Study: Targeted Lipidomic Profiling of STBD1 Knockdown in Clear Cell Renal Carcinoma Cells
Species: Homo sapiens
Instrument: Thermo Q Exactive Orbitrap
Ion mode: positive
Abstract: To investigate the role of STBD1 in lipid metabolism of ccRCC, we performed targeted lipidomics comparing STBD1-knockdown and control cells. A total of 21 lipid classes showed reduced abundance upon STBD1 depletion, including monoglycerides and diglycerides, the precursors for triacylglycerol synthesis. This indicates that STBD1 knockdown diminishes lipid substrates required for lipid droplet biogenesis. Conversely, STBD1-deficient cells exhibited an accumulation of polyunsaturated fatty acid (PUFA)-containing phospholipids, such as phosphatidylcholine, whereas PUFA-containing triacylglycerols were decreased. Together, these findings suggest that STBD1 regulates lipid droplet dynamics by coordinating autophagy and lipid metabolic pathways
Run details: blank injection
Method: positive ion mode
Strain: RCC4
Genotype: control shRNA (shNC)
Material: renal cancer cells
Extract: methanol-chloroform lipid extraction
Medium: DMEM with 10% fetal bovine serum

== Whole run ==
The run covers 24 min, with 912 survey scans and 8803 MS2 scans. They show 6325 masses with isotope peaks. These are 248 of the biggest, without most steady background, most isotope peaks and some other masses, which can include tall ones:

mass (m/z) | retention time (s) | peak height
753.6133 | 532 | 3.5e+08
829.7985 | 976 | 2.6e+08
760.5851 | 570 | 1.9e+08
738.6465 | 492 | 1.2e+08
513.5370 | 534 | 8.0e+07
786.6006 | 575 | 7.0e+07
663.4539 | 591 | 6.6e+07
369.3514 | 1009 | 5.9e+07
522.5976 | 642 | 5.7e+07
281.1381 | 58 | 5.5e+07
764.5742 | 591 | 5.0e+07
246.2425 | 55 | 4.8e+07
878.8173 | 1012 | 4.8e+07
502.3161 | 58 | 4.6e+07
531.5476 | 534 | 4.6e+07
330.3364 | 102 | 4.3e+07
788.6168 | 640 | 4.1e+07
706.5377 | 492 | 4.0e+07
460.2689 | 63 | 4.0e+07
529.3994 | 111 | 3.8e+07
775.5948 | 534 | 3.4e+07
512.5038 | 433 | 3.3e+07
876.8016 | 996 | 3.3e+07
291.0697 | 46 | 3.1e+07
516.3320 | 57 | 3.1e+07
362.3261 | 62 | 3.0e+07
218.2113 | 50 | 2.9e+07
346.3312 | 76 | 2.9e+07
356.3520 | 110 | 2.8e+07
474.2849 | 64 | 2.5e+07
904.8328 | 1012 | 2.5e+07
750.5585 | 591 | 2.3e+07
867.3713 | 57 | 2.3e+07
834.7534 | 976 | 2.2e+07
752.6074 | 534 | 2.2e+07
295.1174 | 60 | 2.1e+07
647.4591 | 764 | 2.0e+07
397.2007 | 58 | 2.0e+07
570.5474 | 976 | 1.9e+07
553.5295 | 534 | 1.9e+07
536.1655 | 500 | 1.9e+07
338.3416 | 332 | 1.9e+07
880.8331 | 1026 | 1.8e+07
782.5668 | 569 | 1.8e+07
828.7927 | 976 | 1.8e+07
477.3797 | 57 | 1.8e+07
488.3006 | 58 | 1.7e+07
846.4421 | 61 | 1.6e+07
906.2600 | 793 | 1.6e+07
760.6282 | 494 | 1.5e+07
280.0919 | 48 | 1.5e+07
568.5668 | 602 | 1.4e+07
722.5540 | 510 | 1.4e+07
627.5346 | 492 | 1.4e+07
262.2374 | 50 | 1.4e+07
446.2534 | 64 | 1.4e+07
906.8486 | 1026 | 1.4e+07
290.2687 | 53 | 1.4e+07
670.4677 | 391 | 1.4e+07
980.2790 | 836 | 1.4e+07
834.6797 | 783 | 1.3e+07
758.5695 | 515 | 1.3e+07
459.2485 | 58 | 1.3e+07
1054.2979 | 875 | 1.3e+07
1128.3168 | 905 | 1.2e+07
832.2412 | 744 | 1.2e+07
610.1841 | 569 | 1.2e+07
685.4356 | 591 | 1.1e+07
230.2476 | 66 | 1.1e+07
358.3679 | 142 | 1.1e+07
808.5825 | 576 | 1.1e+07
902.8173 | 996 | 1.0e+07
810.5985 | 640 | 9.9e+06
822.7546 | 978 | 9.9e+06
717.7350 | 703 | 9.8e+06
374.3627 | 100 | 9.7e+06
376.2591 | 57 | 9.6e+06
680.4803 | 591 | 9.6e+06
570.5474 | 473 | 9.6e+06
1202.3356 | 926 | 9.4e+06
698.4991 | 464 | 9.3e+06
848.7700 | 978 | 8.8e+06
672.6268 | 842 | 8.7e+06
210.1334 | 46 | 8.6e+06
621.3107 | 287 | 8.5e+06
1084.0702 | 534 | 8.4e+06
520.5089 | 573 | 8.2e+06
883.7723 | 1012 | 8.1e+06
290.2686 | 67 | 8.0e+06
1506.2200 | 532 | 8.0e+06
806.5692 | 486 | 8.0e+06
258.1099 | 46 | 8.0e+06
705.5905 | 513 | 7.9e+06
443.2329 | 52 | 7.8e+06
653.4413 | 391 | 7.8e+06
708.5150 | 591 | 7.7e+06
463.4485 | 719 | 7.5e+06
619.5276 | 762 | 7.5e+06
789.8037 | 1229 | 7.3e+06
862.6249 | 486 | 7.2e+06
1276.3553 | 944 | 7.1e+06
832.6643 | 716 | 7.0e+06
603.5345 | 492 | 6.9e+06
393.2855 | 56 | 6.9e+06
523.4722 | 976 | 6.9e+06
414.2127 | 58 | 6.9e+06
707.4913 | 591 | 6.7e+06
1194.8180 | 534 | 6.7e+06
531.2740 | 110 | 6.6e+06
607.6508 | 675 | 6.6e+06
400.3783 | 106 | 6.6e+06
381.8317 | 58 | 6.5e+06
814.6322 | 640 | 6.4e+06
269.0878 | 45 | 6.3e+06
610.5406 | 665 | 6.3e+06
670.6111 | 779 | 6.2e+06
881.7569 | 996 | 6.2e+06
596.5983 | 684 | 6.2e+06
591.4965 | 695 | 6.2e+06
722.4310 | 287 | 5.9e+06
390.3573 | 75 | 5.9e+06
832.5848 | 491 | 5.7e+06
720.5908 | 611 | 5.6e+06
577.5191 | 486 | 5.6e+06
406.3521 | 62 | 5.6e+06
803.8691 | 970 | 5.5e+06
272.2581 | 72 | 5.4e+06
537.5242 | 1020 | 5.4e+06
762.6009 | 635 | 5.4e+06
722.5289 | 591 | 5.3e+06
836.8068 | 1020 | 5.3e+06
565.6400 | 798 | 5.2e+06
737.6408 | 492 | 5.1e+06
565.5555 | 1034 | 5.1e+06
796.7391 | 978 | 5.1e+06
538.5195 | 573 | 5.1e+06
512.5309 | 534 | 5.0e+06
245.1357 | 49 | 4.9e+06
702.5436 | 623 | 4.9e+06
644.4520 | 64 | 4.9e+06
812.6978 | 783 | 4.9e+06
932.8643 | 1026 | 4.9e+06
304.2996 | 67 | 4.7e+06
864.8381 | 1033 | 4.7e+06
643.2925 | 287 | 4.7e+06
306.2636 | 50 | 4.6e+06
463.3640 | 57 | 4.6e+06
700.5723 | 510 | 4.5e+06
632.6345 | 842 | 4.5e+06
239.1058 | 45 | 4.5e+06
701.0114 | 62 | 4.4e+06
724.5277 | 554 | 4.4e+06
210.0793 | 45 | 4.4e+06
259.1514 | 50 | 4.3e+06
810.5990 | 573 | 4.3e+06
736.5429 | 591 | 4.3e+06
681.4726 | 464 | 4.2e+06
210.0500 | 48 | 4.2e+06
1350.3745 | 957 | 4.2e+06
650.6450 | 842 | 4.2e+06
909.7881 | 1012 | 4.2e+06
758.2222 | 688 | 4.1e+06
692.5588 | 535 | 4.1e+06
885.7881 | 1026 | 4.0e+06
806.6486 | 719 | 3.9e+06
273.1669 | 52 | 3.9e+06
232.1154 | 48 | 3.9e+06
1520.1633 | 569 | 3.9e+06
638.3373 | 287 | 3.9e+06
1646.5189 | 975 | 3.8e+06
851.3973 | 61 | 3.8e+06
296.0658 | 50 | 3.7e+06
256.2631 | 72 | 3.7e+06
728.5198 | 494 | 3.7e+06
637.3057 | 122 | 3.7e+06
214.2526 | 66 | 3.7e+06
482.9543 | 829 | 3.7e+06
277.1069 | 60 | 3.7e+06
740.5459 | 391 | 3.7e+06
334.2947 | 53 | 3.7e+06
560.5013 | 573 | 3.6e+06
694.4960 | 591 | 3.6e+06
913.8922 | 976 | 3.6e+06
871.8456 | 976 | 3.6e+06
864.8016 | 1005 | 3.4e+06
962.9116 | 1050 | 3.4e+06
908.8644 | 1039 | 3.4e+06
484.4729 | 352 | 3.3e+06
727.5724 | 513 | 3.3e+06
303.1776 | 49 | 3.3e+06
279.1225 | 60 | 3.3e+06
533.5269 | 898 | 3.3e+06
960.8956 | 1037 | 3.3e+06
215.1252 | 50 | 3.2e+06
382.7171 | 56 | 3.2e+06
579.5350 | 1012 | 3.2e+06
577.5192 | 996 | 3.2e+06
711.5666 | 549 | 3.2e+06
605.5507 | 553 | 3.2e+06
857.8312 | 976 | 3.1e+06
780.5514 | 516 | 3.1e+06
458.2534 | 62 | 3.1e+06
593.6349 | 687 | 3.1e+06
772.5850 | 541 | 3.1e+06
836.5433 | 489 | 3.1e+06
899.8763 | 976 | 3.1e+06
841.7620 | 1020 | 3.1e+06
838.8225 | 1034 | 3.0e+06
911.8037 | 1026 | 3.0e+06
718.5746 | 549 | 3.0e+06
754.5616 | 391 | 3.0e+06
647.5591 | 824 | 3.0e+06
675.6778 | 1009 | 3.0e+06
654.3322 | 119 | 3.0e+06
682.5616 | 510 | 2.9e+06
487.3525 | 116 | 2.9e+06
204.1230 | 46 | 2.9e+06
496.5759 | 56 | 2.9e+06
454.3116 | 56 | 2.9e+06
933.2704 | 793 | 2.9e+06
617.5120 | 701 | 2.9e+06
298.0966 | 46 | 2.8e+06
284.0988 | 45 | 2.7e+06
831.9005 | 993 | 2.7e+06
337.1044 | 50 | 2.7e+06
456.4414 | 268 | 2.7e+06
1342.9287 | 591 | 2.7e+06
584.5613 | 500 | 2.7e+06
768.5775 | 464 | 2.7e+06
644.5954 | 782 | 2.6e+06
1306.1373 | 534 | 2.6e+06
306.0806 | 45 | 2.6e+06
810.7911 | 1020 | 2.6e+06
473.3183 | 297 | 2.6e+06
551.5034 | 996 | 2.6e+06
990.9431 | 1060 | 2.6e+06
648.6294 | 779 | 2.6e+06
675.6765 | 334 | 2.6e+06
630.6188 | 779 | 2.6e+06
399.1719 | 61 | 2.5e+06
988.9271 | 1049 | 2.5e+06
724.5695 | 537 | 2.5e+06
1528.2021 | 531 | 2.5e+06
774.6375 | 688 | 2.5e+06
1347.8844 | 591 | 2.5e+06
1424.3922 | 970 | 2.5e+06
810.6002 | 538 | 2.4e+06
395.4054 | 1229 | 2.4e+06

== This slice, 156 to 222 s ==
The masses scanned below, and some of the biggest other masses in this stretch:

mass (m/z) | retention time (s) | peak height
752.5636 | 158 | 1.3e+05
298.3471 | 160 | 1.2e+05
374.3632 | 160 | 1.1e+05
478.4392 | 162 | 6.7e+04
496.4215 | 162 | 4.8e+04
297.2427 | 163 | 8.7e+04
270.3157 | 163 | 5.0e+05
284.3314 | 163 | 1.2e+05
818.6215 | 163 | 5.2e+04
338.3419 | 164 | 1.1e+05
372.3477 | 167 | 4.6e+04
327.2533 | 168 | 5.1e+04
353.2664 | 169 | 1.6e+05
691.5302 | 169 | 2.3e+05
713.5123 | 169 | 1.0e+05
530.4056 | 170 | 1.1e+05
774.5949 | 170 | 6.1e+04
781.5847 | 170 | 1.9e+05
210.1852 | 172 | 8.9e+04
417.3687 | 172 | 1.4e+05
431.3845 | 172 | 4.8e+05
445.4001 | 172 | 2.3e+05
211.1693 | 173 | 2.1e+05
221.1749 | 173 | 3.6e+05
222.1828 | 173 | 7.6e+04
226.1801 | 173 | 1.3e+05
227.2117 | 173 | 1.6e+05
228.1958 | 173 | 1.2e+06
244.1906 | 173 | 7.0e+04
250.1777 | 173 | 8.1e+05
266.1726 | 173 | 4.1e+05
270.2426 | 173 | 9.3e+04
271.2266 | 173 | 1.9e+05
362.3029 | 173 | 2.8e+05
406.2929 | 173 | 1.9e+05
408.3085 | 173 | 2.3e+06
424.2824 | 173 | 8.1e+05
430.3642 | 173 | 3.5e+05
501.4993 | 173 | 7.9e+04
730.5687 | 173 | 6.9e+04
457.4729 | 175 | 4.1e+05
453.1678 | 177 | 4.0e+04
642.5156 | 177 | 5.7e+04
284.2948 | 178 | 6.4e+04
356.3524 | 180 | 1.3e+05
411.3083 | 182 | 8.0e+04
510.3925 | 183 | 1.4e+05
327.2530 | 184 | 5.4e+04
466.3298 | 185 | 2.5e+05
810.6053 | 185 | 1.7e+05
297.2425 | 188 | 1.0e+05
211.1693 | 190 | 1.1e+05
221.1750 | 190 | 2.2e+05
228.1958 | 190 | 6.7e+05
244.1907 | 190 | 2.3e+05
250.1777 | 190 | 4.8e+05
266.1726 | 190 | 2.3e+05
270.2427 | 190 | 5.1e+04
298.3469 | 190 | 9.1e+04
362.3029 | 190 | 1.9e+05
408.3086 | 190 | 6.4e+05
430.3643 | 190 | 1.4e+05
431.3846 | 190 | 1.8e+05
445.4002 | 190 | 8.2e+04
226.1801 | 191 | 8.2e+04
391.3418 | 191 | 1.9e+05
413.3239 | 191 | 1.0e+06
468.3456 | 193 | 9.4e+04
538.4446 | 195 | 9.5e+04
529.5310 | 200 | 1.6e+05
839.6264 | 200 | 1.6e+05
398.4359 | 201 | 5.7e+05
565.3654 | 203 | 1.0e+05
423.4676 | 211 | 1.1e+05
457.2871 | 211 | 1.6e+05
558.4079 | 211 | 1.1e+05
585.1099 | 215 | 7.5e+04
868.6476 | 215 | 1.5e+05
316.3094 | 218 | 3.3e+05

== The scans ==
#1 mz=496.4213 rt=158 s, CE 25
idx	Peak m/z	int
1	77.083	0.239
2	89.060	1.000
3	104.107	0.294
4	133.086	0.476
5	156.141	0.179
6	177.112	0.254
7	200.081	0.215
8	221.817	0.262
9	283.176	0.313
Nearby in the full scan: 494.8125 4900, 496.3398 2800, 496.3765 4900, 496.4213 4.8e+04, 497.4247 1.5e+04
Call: Composition C26H58NO7+; not identified further.

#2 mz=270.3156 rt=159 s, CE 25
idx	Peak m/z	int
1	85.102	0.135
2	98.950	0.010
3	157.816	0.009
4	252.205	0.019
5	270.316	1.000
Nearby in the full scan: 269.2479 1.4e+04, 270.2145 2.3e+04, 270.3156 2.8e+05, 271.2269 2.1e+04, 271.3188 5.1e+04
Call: Composition C18H40N+; not identified further. Class: Organonitrogen compounds.

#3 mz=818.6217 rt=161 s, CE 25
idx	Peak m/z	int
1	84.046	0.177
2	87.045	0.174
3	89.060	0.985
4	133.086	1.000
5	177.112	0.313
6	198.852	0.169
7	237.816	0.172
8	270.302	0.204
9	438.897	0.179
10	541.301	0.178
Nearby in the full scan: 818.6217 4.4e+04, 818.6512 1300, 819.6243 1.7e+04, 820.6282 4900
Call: By mass alone: 89.060 C4H9O2+, 87.045 C4H7O2+.

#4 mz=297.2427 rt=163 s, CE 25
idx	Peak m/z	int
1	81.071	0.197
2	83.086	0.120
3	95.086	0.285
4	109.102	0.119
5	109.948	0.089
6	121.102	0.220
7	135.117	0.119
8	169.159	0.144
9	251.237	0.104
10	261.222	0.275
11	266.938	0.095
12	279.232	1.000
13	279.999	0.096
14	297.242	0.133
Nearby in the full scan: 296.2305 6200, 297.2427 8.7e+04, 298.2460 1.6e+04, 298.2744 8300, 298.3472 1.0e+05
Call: Composition C18H33O3+; not identified further.

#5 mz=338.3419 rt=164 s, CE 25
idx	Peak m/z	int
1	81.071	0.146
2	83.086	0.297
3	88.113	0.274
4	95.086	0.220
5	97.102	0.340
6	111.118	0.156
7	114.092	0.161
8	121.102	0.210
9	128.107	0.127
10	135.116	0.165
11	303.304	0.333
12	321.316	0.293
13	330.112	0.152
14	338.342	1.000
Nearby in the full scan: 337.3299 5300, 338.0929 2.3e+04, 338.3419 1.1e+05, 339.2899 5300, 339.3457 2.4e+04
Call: Lipid FA 22:1 amide (C22H43NO, [M+H]+); chains and positions are not fixed.

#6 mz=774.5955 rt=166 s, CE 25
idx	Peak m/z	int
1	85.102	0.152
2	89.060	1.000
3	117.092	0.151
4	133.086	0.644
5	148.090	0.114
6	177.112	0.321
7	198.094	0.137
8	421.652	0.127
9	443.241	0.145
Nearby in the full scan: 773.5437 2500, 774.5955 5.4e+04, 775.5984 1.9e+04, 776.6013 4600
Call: Likely formula C39H80O13 ([M+NH4]+, ion C39H84NO13+). Class: Organooxygen compounds.
Possible structures for C39H80O13 [M+NH4]+ (probability): CCCCCCCCCCCCCCCOCCOCCOCCOCCOCCOCCOCCOCCOCCOCCOCCOCCO 49%; none of these 51%

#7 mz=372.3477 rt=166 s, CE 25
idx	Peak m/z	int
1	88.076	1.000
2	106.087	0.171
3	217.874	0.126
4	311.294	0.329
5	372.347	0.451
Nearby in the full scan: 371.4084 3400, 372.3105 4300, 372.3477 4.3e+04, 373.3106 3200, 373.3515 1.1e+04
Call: Likely formula C22H45NO3 ([M+H]+, ion C22H46NO3+). Class: Fatty Acyls.
Possible structures for C22H45NO3 [M+H]+ (probability): 2-(2-hydroxyethylamino)ethyl octadecanoate, CCCCCCCCCCCCCCCCCC(=O)OCCNCCO 19%; N,N-bis(2-hydroxyethyl)octadecanamide, CCCCCCCCCCCCCCCCCC(=O)N(CCO)CCO 16%; none of these 65%

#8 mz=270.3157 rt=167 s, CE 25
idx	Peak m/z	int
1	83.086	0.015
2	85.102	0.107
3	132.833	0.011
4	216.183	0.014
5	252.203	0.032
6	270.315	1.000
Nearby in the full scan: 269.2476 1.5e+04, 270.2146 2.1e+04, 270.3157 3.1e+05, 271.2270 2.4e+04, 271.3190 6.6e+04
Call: Composition C18H40N+; not identified further. Class: Organonitrogen compounds.

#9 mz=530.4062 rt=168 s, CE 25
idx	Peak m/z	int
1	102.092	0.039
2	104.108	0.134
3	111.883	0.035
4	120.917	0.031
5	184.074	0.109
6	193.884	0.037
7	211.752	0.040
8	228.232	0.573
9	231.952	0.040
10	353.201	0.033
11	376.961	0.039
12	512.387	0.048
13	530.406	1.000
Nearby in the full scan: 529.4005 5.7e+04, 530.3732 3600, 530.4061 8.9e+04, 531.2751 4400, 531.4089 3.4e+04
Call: By mass alone: 104.108 C5H14NO+, 102.092 C5H12NO+.

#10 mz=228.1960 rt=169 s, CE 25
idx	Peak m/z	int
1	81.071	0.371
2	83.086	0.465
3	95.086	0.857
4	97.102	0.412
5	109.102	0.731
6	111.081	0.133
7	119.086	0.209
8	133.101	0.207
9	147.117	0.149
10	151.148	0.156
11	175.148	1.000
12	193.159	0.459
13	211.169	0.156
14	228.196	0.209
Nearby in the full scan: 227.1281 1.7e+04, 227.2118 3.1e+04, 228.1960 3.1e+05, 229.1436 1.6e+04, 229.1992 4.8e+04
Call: Composition C13H26NO2+; not identified further. Class: Fatty Acyls.

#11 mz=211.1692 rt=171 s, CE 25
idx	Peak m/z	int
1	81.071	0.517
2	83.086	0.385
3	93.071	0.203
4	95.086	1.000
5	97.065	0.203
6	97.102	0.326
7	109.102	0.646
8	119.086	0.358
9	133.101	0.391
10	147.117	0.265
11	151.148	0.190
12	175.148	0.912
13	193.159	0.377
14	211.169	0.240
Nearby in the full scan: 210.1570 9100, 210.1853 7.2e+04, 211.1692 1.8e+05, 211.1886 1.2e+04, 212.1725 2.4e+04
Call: Elutes with scan 10, and together they fit one molecule, C13H25NO2, as [M+H]+ there and [M+H-NH3]+ here. So this ion is probably C13H23O2+.

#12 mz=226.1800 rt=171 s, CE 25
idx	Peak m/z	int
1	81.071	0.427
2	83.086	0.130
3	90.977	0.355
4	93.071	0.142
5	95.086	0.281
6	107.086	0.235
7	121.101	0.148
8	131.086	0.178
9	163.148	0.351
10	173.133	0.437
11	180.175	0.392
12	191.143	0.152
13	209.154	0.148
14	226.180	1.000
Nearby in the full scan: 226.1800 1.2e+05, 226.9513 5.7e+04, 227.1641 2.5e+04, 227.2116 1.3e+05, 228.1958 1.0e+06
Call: Composition C13H24NO2+; not identified further.

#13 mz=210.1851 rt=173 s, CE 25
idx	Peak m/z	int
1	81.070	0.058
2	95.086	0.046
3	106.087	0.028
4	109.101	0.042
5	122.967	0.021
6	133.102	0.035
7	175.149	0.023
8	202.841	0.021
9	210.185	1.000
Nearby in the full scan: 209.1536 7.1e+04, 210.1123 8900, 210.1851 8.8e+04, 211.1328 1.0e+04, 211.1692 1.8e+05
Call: Elutes with scan 10, and the two masses fit one molecule, C13H25NO2, as [M+H]+ there and [M+H-H2O]+ here. The ion is then C13H24NO+.

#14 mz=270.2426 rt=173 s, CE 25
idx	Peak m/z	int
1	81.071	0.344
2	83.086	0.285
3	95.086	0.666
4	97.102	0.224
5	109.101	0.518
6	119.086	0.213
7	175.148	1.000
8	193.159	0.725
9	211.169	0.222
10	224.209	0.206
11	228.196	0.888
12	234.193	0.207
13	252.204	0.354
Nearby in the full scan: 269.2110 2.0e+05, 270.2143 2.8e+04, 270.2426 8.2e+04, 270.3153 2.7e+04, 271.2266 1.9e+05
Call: Composition C16H32NO2+; not identified further.

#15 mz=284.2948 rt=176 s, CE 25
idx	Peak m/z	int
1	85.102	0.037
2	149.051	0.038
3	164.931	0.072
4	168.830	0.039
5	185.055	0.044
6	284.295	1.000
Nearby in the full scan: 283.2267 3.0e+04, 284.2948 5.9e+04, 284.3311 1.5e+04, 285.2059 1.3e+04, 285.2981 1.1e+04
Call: Composition C18H38NO+; not identified further.

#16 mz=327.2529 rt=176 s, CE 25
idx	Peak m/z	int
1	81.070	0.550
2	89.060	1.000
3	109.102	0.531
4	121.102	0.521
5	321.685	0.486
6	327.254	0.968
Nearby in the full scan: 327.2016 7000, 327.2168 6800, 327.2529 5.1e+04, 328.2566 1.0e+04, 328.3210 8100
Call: Composition C19H35O4+; not identified further.

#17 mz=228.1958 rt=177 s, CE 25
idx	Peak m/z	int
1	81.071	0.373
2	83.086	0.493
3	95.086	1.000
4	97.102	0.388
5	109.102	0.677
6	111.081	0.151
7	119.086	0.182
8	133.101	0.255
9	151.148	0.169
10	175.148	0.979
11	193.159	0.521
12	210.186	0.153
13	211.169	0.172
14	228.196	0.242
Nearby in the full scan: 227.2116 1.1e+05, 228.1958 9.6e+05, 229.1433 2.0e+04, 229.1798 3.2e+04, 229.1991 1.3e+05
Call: Composition C13H26NO2+; not identified further. Class: Fatty Acyls.

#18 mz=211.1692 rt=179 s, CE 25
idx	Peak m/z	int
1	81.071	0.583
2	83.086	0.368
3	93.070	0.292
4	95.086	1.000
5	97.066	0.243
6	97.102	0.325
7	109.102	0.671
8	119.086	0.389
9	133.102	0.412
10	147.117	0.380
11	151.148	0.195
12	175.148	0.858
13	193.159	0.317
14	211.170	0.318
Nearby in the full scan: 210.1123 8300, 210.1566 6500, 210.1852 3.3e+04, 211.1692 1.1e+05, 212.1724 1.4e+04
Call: Appears at about the same time as scan 10, and the two masses fit one molecule, C13H25NO2, as [M+H]+ there and [M+H-NH3]+ here. So this ion is probably C13H23O2+.

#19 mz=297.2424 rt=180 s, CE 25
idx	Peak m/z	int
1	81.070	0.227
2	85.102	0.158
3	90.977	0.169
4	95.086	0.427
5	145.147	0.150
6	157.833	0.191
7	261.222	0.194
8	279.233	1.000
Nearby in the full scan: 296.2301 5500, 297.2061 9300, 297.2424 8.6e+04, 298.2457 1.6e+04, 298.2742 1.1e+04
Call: Composition C18H33O3+; not identified further.

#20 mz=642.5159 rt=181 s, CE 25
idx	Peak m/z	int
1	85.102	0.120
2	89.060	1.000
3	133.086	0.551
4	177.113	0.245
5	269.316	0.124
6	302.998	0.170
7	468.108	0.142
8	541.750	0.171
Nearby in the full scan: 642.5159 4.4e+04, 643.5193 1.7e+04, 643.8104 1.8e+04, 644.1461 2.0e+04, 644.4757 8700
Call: Likely formula C33H68O10 ([M+NH4]+, ion C33H72NO10+).
Possible structures for C33H68O10 [M+NH4]+ (probability): CCCCCCCCCCCCCCCOCCOCCOCCOCCOCCOCCOCCOCCOCCO 46%; CCCCCCCCCCCCCC(C)OCCOCCOCCOCCOCCOCCOCCOCCOCCO (in silico) 3%; none of these 51%

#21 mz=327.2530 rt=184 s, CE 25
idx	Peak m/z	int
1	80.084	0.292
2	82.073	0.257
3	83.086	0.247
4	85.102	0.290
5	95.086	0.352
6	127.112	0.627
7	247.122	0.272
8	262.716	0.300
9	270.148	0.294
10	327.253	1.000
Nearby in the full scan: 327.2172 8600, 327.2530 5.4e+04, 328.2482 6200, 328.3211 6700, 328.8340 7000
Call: Best ion formula, uncertain: C19H35O4+.

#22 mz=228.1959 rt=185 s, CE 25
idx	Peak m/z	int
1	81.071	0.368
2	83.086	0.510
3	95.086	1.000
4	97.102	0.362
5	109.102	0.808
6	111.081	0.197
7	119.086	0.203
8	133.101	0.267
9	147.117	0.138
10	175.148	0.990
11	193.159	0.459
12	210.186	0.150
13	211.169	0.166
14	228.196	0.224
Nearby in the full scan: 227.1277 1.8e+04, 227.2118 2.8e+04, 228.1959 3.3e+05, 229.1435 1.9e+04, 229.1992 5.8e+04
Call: Composition C13H26NO2+; not identified further. Class: Fatty Acyls.

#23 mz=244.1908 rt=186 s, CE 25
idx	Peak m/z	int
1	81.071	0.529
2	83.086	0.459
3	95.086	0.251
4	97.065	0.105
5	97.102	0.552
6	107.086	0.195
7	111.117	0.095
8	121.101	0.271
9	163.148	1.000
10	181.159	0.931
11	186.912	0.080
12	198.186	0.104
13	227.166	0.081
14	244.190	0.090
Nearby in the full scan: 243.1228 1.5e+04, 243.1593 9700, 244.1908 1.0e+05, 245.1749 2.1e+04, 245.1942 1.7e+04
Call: Composition C13H26NO3+; not identified further.

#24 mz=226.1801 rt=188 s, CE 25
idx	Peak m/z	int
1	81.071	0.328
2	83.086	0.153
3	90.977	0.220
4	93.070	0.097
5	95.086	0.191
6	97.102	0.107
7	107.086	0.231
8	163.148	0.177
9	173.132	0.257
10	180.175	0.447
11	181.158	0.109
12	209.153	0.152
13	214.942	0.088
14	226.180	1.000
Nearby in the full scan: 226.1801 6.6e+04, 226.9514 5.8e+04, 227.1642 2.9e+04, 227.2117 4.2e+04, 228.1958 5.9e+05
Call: Composition C13H24NO2+; not identified further.

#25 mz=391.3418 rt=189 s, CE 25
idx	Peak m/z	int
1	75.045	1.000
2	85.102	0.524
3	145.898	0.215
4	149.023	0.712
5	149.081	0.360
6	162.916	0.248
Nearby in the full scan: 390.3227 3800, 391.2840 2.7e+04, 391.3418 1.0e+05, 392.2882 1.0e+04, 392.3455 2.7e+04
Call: Likely formula C22H46O5 ([M+H]+, ion C22H47O5+). Class: Glycerolipids.
Possible structures for C22H46O5 [M+H]+ (probability): CC(C)CCCC(C)CCCC(C)CCCOCC(O)COCC(O)CO 12%; 3-(3-hexadecoxy-2-hydroxypropoxy)propane-1,2-diol, CCCCCCCCCCCCCCCCOCC(O)COCC(O)CO 9%; none of these 79%

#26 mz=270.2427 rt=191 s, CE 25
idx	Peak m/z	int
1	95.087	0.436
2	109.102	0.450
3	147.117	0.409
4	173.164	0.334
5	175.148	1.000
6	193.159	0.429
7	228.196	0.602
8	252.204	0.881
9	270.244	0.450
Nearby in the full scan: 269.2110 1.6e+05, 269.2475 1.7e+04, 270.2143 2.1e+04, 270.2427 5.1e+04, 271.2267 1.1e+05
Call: Composition C16H32NO2+; not identified further.

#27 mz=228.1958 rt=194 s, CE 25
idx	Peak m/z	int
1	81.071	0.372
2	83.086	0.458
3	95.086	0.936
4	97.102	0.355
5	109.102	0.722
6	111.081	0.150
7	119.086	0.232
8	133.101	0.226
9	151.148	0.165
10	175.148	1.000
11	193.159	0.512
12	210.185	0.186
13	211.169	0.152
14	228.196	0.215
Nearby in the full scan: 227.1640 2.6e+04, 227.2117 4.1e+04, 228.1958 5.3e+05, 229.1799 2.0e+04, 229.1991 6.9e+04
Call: Composition C13H26NO2+; not identified further. Class: Fatty Acyls.

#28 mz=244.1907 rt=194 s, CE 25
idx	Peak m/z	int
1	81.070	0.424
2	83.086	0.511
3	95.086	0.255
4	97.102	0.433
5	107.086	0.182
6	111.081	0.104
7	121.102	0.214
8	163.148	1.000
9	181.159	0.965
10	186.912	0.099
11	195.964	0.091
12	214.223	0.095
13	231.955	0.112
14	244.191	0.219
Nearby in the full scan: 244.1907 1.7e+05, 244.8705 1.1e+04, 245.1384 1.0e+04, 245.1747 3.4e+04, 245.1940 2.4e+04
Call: Composition C13H26NO3+; not identified further.

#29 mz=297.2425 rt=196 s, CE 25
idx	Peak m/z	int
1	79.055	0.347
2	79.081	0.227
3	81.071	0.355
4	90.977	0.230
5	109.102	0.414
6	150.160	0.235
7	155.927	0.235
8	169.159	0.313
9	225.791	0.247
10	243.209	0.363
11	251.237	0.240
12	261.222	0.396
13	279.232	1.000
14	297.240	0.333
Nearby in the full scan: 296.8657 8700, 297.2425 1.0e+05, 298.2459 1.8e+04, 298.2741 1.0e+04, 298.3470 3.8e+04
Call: Composition C18H33O3+; not identified further.

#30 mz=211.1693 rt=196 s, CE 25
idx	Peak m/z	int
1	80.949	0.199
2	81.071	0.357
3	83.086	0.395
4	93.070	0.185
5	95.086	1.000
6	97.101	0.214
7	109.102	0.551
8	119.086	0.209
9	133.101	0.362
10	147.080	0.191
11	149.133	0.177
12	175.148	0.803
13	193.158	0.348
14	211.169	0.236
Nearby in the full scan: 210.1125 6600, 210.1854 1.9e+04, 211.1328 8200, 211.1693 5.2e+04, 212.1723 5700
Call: Appears at about the same time as scan 22, and the two masses fit one molecule, C13H25NO2, as [M+H]+ there and [M+H-NH3]+ here. That would make the ion C13H23O2+.

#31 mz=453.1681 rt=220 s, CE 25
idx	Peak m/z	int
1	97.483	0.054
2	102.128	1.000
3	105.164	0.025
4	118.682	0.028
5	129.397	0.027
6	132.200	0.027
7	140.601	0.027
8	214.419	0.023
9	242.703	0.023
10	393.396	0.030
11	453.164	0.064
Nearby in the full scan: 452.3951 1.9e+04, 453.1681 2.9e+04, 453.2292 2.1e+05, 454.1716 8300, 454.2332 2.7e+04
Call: Best ion formula, uncertain: C24H30KO6+. This ion alone may not settle the call. Some main peaks are unassigned, so the spectrum may be mixed. The spectrum may be mixed.

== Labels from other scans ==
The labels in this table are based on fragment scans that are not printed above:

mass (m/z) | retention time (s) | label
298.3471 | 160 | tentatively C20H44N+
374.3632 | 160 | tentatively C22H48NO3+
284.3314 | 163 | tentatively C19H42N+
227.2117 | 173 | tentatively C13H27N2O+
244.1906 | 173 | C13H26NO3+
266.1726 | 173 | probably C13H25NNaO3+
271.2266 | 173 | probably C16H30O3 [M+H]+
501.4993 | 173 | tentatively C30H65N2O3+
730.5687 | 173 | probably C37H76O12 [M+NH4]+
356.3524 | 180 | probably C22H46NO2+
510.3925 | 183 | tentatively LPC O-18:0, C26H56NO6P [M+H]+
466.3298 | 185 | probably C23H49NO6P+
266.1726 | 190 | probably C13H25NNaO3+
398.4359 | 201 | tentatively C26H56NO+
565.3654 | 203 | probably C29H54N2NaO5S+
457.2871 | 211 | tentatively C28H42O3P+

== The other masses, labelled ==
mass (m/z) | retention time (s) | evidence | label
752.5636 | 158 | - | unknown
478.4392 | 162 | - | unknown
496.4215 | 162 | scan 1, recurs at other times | C26H58NO7+ (perhaps background, or a peak's tail)
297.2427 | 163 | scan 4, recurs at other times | C18H33O3+ (perhaps background, or a peak's tail)
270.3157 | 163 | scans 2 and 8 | C18H40N+
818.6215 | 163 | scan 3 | unknown
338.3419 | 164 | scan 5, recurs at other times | FA 22:1 amide, C22H43NO [M+H]+, usually a lab contaminant (perhaps background, or a peak's tail)
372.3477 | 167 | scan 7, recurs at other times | probably C22H45NO3 [M+H]+ (perhaps background, or a peak's tail)
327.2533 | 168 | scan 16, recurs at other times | C19H35O4+ (perhaps background, or a peak's tail)
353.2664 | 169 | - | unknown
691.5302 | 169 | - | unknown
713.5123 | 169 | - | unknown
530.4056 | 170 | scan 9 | unknown
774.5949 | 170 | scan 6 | probably C39H80O13 [M+NH4]+
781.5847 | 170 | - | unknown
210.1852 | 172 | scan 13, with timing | probably [M+H-H2O]+ of the molecule that gives 228.1958 (C13H25NO2)
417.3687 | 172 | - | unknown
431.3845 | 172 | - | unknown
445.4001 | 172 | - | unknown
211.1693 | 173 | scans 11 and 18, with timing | probably [M+H-NH3]+ of the molecule that gives 228.1958 (C13H25NO2)
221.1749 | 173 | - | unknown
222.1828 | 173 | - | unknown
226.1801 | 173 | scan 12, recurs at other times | C13H24NO2+ (perhaps background, or a peak's tail)
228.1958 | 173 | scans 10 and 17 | C13H26NO2+, which with 250.1777, 210.1852 and 211.1693 fits [M+H]+ of C13H25NO2
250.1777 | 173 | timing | probably [M+Na]+ of the molecule that gives 228.1958 (C13H25NO2)
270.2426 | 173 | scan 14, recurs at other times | C16H32NO2+ (perhaps background, or a peak's tail)
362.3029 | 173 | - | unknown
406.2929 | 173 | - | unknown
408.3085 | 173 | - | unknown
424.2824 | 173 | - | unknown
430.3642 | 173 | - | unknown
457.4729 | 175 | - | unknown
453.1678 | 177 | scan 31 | tentatively C24H30KO6+ (the spectrum may be mixed)
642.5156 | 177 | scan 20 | probably C33H68O10 [M+NH4]+
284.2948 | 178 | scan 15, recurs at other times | probably C18H38NO+ (perhaps background, or a peak's tail)
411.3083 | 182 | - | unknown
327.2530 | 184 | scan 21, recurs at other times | tentatively C19H35O4+ (perhaps background, or a peak's tail)
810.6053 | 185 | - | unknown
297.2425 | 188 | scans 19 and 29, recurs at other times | C18H33O3+ (perhaps background, or a peak's tail)
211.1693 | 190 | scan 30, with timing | probably [M+H-NH3]+ of the molecule that gives 228.1958 (C13H25NO2)
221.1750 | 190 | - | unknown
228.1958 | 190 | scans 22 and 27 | C13H26NO2+, which with 250.1777 and 211.1693 fits [M+H]+ of C13H25NO2
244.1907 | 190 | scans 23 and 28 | C13H26NO3+
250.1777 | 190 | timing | probably [M+Na]+ of the molecule that gives 228.1958 (C13H25NO2)
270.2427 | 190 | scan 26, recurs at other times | C16H32NO2+ (perhaps background, or a peak's tail)
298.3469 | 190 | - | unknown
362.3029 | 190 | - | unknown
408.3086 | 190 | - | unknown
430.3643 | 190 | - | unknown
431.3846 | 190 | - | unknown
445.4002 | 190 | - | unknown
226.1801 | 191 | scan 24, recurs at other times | C13H24NO2+ (perhaps background, or a peak's tail)
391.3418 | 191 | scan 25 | probably C22H46O5 [M+H]+
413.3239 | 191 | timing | probably [M+Na]+ of the molecule that gives 391.3418 (C22H46O5)
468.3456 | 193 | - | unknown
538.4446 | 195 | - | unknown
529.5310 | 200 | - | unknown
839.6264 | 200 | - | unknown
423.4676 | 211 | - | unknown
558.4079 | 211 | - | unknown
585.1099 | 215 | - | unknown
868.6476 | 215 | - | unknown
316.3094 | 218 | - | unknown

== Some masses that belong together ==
- At 173 s, 4 masses probably come from one molecule, C13H25NO2: 228.1958 [M+H]+, 250.1777 [M+Na]+, 210.1852 [M+H-H2O]+ and 211.1693 [M+H-NH3]+.
- At 190 s, 3 masses probably come from one molecule, C13H25NO2: 228.1958 [M+H]+, 250.1777 [M+Na]+ and 211.1693 [M+H-NH3]+.
- At 191 s, 2 masses probably come from one molecule, C22H46O5: 391.3418 [M+H]+ and 413.3239 [M+Na]+.